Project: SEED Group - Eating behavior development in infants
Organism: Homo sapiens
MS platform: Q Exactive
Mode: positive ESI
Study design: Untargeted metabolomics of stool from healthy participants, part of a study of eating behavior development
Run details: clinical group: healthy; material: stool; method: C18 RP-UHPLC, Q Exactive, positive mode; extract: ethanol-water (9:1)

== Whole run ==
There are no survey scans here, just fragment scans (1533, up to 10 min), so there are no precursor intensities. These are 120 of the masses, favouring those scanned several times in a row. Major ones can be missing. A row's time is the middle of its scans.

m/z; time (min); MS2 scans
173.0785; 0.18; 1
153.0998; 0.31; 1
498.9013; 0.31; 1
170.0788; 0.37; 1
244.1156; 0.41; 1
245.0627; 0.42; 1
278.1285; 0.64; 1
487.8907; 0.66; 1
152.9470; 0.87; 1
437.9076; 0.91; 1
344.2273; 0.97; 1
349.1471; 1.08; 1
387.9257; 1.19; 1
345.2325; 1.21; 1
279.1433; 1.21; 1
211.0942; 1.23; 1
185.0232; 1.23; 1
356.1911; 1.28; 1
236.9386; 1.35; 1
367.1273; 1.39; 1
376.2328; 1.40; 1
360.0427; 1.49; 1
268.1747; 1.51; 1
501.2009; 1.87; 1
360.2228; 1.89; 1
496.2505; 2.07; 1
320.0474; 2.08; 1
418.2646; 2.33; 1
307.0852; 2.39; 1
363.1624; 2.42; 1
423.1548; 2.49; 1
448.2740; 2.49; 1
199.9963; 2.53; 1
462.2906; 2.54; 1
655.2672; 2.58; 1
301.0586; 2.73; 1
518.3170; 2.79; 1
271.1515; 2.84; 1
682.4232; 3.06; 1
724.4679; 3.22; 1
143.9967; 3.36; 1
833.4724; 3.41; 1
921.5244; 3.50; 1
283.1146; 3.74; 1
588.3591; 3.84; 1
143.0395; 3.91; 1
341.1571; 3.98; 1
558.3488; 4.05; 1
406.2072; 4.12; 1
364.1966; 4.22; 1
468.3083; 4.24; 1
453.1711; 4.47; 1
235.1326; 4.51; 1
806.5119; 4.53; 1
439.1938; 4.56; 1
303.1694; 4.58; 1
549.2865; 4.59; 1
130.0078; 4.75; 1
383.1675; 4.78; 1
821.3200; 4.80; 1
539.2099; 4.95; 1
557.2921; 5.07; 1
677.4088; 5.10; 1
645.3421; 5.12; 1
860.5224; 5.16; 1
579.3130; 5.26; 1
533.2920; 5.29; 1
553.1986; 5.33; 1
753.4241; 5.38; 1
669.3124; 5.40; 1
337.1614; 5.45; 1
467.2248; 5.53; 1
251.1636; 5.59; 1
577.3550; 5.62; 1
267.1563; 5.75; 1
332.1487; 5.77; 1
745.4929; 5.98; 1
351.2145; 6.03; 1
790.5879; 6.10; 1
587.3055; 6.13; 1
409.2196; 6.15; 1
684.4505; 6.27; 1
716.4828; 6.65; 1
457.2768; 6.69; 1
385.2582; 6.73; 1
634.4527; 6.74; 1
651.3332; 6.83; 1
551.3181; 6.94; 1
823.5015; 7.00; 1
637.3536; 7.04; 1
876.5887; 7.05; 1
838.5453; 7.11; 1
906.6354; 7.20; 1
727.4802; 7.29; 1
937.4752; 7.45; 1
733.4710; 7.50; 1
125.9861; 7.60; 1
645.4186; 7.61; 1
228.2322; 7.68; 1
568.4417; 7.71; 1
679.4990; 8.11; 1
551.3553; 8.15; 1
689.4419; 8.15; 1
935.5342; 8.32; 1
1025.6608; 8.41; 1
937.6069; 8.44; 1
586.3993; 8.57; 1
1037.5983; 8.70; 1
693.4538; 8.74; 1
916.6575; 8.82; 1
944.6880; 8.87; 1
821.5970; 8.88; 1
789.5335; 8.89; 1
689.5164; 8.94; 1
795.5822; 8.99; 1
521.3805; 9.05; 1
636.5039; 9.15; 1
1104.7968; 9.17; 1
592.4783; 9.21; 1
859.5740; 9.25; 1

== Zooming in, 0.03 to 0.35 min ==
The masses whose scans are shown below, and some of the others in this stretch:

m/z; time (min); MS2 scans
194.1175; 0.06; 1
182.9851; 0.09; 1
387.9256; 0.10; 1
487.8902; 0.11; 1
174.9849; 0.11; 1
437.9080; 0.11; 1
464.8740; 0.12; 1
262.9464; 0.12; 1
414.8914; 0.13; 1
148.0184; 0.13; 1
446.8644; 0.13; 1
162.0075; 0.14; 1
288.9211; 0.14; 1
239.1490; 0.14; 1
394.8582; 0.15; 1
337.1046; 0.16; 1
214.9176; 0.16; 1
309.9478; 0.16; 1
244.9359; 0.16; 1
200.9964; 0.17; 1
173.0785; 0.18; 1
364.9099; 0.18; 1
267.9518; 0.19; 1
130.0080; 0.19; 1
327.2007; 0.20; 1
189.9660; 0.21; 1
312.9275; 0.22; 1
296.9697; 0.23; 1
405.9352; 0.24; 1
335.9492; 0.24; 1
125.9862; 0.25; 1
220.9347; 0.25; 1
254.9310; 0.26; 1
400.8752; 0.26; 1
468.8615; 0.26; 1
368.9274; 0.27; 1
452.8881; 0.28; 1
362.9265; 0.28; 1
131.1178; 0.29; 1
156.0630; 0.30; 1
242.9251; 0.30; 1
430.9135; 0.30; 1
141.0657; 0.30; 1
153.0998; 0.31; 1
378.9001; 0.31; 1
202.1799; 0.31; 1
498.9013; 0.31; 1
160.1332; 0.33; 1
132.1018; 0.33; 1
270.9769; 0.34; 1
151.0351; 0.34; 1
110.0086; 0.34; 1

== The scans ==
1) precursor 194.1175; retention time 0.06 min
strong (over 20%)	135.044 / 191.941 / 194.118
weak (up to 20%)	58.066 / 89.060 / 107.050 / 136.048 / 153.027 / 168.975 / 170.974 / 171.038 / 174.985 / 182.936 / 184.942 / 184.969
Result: Ion formula C11H16NO2+; adduct and structure open. Estimated probability 0.99.
Possible structures for C11H16NO2 [M]+ (probability): (4-carboxyphenyl)methyl-trimethylazanium, C[N+](C)(C)Cc1ccc(C(=O)O)cc1: 0.28; other: 0.72
Peaks: 58.066 C3H8N+; 107.050 C7H7O+ loss of C4H9NO; 135.044 C8H7O2+ loss of C3H9N; 194.118 C11H16NO2+ precursor

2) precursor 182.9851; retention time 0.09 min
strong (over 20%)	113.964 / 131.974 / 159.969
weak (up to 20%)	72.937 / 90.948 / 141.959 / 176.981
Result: Reads as inorganic or metal-containing ion. Estimated probability 0.80.

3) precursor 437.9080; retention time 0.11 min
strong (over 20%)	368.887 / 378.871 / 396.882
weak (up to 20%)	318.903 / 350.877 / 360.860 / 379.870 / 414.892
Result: Reads as inorganic or metal-containing ion. Estimated probability 0.80.

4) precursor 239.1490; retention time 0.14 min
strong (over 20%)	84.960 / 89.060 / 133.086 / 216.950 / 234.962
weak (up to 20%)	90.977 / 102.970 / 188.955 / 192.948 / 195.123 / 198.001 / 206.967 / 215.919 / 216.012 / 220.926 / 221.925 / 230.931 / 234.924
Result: [M+H]+ of C10H22O6, probably pentaethylene glycol, OCCOCCOCCOCCOCCO. Some main peaks are unassigned, so the spectrum may be mixed.

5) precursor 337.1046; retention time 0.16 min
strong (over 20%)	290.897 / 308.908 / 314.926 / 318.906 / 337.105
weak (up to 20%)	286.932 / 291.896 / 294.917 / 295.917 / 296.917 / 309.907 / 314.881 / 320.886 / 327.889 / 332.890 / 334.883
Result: Ion formula C18H18NaO5+; adduct and structure open. This ion alone may not settle the call. Some main peaks are unassigned, so the spectrum may be mixed.

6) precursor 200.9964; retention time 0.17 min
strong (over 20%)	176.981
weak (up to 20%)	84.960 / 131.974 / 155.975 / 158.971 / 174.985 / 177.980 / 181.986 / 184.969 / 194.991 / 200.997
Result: Reads as inorganic or metal-containing ion. Estimated probability 0.80.

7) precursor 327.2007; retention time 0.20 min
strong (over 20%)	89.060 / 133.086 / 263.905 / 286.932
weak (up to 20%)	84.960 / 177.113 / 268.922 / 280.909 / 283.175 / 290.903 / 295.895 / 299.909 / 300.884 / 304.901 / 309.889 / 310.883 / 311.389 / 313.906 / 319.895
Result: [M+H]+ of C14H30O8, probably heptaethylene glycol, OCCOCCOCCOCCOCCOCCOCCO. Estimated probability 0.74.
Possible structures for C14H30O8 [M+H]+ (probability): heptaethylene glycol, OCCOCCOCCOCCOCCOCCOCCO: 0.74; other: 0.26
Peaks: 89.060 C4H9O2+; 177.113 C8H17O4+; 283.175 C12H27O7+ loss of C2H4O

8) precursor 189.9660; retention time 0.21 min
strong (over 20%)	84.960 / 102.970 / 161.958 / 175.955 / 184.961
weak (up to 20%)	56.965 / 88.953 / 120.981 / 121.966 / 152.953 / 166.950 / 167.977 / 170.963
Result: Reads as inorganic or metal-containing ion. Estimated probability 0.80.

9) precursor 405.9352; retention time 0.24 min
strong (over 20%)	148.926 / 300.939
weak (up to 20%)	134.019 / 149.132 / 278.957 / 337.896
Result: Reads as inorganic or metal-containing ion. Estimated probability 0.65.

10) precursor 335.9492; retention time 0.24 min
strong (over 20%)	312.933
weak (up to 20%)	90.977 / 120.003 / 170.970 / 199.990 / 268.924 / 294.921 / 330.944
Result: Reads as inorganic or metal-containing ion. Estimated probability 0.80.

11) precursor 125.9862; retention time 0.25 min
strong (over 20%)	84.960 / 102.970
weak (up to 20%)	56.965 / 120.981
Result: Reads as calcium adduct ion (CaC3H4NO2+). Estimated probability 0.65.

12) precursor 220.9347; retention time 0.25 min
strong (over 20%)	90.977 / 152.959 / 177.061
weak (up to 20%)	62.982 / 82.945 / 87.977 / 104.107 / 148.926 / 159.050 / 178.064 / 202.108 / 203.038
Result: Reads as inorganic or metal-containing ion. This scan alone may not settle the call. Estimated probability 0.78.

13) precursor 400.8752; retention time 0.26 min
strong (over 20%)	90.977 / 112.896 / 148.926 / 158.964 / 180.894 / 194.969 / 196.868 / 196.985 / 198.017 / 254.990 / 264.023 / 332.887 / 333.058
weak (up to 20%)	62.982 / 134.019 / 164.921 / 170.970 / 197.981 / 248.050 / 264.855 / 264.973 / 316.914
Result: Reads as inorganic or metal-containing ion. Estimated probability 0.65.

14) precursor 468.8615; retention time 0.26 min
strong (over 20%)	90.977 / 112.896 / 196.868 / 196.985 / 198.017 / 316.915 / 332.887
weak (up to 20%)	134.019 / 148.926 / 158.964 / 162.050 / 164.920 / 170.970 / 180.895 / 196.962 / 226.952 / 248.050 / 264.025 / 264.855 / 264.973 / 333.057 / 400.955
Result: Reads as inorganic or metal-containing ion. Estimated probability 0.65.

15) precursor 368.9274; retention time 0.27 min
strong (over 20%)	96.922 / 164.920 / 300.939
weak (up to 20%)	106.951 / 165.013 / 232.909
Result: Reads as inorganic or metal-containing ion. Estimated probability 0.80.

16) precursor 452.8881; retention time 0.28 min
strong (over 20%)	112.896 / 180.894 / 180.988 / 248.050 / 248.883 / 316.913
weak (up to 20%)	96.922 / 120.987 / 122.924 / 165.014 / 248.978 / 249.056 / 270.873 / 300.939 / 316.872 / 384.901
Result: Reads as inorganic or metal-containing ion. Estimated probability 0.80.

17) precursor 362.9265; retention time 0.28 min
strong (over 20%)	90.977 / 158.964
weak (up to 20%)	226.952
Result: Reads as salt cluster ion. Estimated probability 0.94.

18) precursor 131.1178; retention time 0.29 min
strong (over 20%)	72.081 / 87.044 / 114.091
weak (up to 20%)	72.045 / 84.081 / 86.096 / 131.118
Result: [M+H]+, C6H14N2O, CC(=O)NCCCCN, N-acetylputrescine [level 2].
Peaks: 72.045 C3H6NO+ loss of C3H9N; 72.081 C4H10N+ loss of C2H5NO; 84.081 C5H10N+ loss of CH5NO; 86.096 C5H12N+ loss of CH3NO; 114.091 C6H12NO+ loss of NH3; 131.118 C6H15N2O+ precursor

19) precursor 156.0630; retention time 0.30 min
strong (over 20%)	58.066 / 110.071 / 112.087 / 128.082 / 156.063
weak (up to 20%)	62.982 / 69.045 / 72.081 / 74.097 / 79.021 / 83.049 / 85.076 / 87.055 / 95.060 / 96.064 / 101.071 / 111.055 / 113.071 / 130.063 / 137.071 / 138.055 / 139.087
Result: Ion formula C5H11NNaO3+; adduct and structure open. This ion alone may not settle the call.

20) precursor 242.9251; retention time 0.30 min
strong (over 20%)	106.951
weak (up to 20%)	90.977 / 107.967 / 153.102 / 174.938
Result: Reads as inorganic or metal-containing ion. Estimated probability 0.80.

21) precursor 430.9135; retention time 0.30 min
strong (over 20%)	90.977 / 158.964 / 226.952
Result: Reads as salt cluster ion. Estimated probability 0.84.

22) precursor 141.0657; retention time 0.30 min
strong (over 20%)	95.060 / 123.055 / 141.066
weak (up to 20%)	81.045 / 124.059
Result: Tentatively imidazole propionate, O=C(O)CCc1c[nH]cn1 (C6H8N2O2, [M+H]+). Estimated probability 0.53.
Possible structures for C6H8N2O2 [M+H]+ (probability): imidazole propionate, O=C(O)CCc1c[nH]cn1: 0.53; 2-(1,2-dihydropyrazin-2-yl)acetic acid, O=C(O)CC1C=NC=CN1: 0.05; other: 0.42
Peaks: 81.045 C4H5N2+ loss of C2H4O2; 95.060 C5H7N2+ loss of CH2O2; 123.055 C6H7N2O+ loss of H2O; 141.066 C6H9N2O2+ precursor

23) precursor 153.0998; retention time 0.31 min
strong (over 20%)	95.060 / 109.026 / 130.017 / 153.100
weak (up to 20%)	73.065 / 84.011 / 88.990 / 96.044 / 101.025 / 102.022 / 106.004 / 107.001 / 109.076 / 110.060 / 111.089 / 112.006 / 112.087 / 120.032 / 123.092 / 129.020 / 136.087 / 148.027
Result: Comes out with scan 18, and together they fit one molecule, C6H14N2O, as [M+H]+ there and [M+Na]+ here. So this ion is probably C6H14N2NaO+.

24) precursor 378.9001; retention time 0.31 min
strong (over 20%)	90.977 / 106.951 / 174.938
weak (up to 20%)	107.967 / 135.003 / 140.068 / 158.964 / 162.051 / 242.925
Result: Reads as inorganic or metal-containing ion. Estimated probability 0.80.

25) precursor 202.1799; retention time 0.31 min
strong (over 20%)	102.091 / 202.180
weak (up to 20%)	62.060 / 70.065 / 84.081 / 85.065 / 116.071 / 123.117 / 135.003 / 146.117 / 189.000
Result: Tentative: 4-Hydroxy-1-(2-hydroxyethyl)-2,2,6,6-tetramethylpiperidine (C11H23NO2, [M+H]+), CC1(C)CC(O)CC(C)(C)N1CCO, or a close isomer.
Peaks: 62.060 C2H8NO+; 84.081 C5H10N+; 85.065 C5H9O+; 102.091 C5H12NO+; 123.117 C9H15+; 146.117 C7H16NO2+ loss of C4H8; 202.180 C11H24NO2+ precursor

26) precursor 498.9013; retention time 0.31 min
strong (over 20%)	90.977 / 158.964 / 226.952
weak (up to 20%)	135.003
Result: Reads as salt cluster ion. Estimated probability 0.96.

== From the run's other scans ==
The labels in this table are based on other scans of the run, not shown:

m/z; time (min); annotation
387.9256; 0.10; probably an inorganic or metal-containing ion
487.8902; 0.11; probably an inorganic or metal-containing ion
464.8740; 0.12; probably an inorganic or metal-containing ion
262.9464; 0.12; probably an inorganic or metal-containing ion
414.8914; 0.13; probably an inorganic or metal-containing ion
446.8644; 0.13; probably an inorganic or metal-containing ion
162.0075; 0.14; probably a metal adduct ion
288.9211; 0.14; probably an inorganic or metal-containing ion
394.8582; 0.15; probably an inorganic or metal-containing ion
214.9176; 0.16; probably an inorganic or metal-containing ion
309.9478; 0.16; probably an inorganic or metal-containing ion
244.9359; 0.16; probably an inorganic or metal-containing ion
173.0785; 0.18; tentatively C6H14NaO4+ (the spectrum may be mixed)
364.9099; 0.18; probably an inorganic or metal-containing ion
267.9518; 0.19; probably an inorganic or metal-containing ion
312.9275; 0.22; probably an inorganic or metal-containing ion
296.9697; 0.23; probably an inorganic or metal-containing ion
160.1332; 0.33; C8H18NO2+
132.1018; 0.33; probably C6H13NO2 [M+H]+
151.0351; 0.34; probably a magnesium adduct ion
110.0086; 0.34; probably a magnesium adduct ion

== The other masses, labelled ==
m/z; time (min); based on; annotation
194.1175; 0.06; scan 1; C11H16NO2+
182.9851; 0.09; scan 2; probably an inorganic or metal-containing ion
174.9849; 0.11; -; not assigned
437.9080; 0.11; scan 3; probably an inorganic or metal-containing ion
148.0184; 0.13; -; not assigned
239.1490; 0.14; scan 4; likely pentaethylene glycol, C10H22O6 [M+H]+ (the spectrum may be mixed), usually a lab contaminant
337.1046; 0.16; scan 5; probably C18H18NaO5+ (the spectrum may be mixed)
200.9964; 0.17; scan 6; probably an inorganic or metal-containing ion
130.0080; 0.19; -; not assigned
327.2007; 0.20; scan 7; likely heptaethylene glycol, C14H30O8 [M+H]+, usually a lab contaminant
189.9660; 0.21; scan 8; probably an inorganic or metal-containing ion
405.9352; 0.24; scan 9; probably an inorganic or metal-containing ion
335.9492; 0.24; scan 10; probably an inorganic or metal-containing ion
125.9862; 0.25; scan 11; probably a calcium adduct ion
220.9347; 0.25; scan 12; probably an inorganic or metal-containing ion
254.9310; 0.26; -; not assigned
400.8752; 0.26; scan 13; probably an inorganic or metal-containing ion
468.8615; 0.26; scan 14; probably an inorganic or metal-containing ion
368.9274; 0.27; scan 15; probably an inorganic or metal-containing ion
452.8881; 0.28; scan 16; probably an inorganic or metal-containing ion
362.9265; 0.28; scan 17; probably a salt cluster ion
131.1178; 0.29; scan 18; putatively N-acetylputrescine, C6H14N2O [M+H]+
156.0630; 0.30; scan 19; probably C5H11NNaO3+
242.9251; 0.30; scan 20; probably an inorganic or metal-containing ion
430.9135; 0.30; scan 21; probably a salt cluster ion
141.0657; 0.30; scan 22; tentatively imidazole propionate, C6H8N2O2 [M+H]+
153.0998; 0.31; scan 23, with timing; probably [M+Na]+ of the molecule that gives 131.1178 (putatively N-acetylputrescine)
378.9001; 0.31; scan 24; probably an inorganic or metal-containing ion
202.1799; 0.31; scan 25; tentatively 4-Hydroxy-1-(2-hydroxyethyl)-2,2,6,6-tetramethylpiperidine or an isomer, C11H23NO2 [M+H]+, usually a lab contaminant
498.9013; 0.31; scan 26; probably a salt cluster ion
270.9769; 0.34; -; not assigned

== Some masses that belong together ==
- At 0.29 min, 2 masses probably come from one molecule, putatively N-acetylputrescine (C6H14N2O): 131.1178 [M+H]+ and 153.0998 [M+Na]+.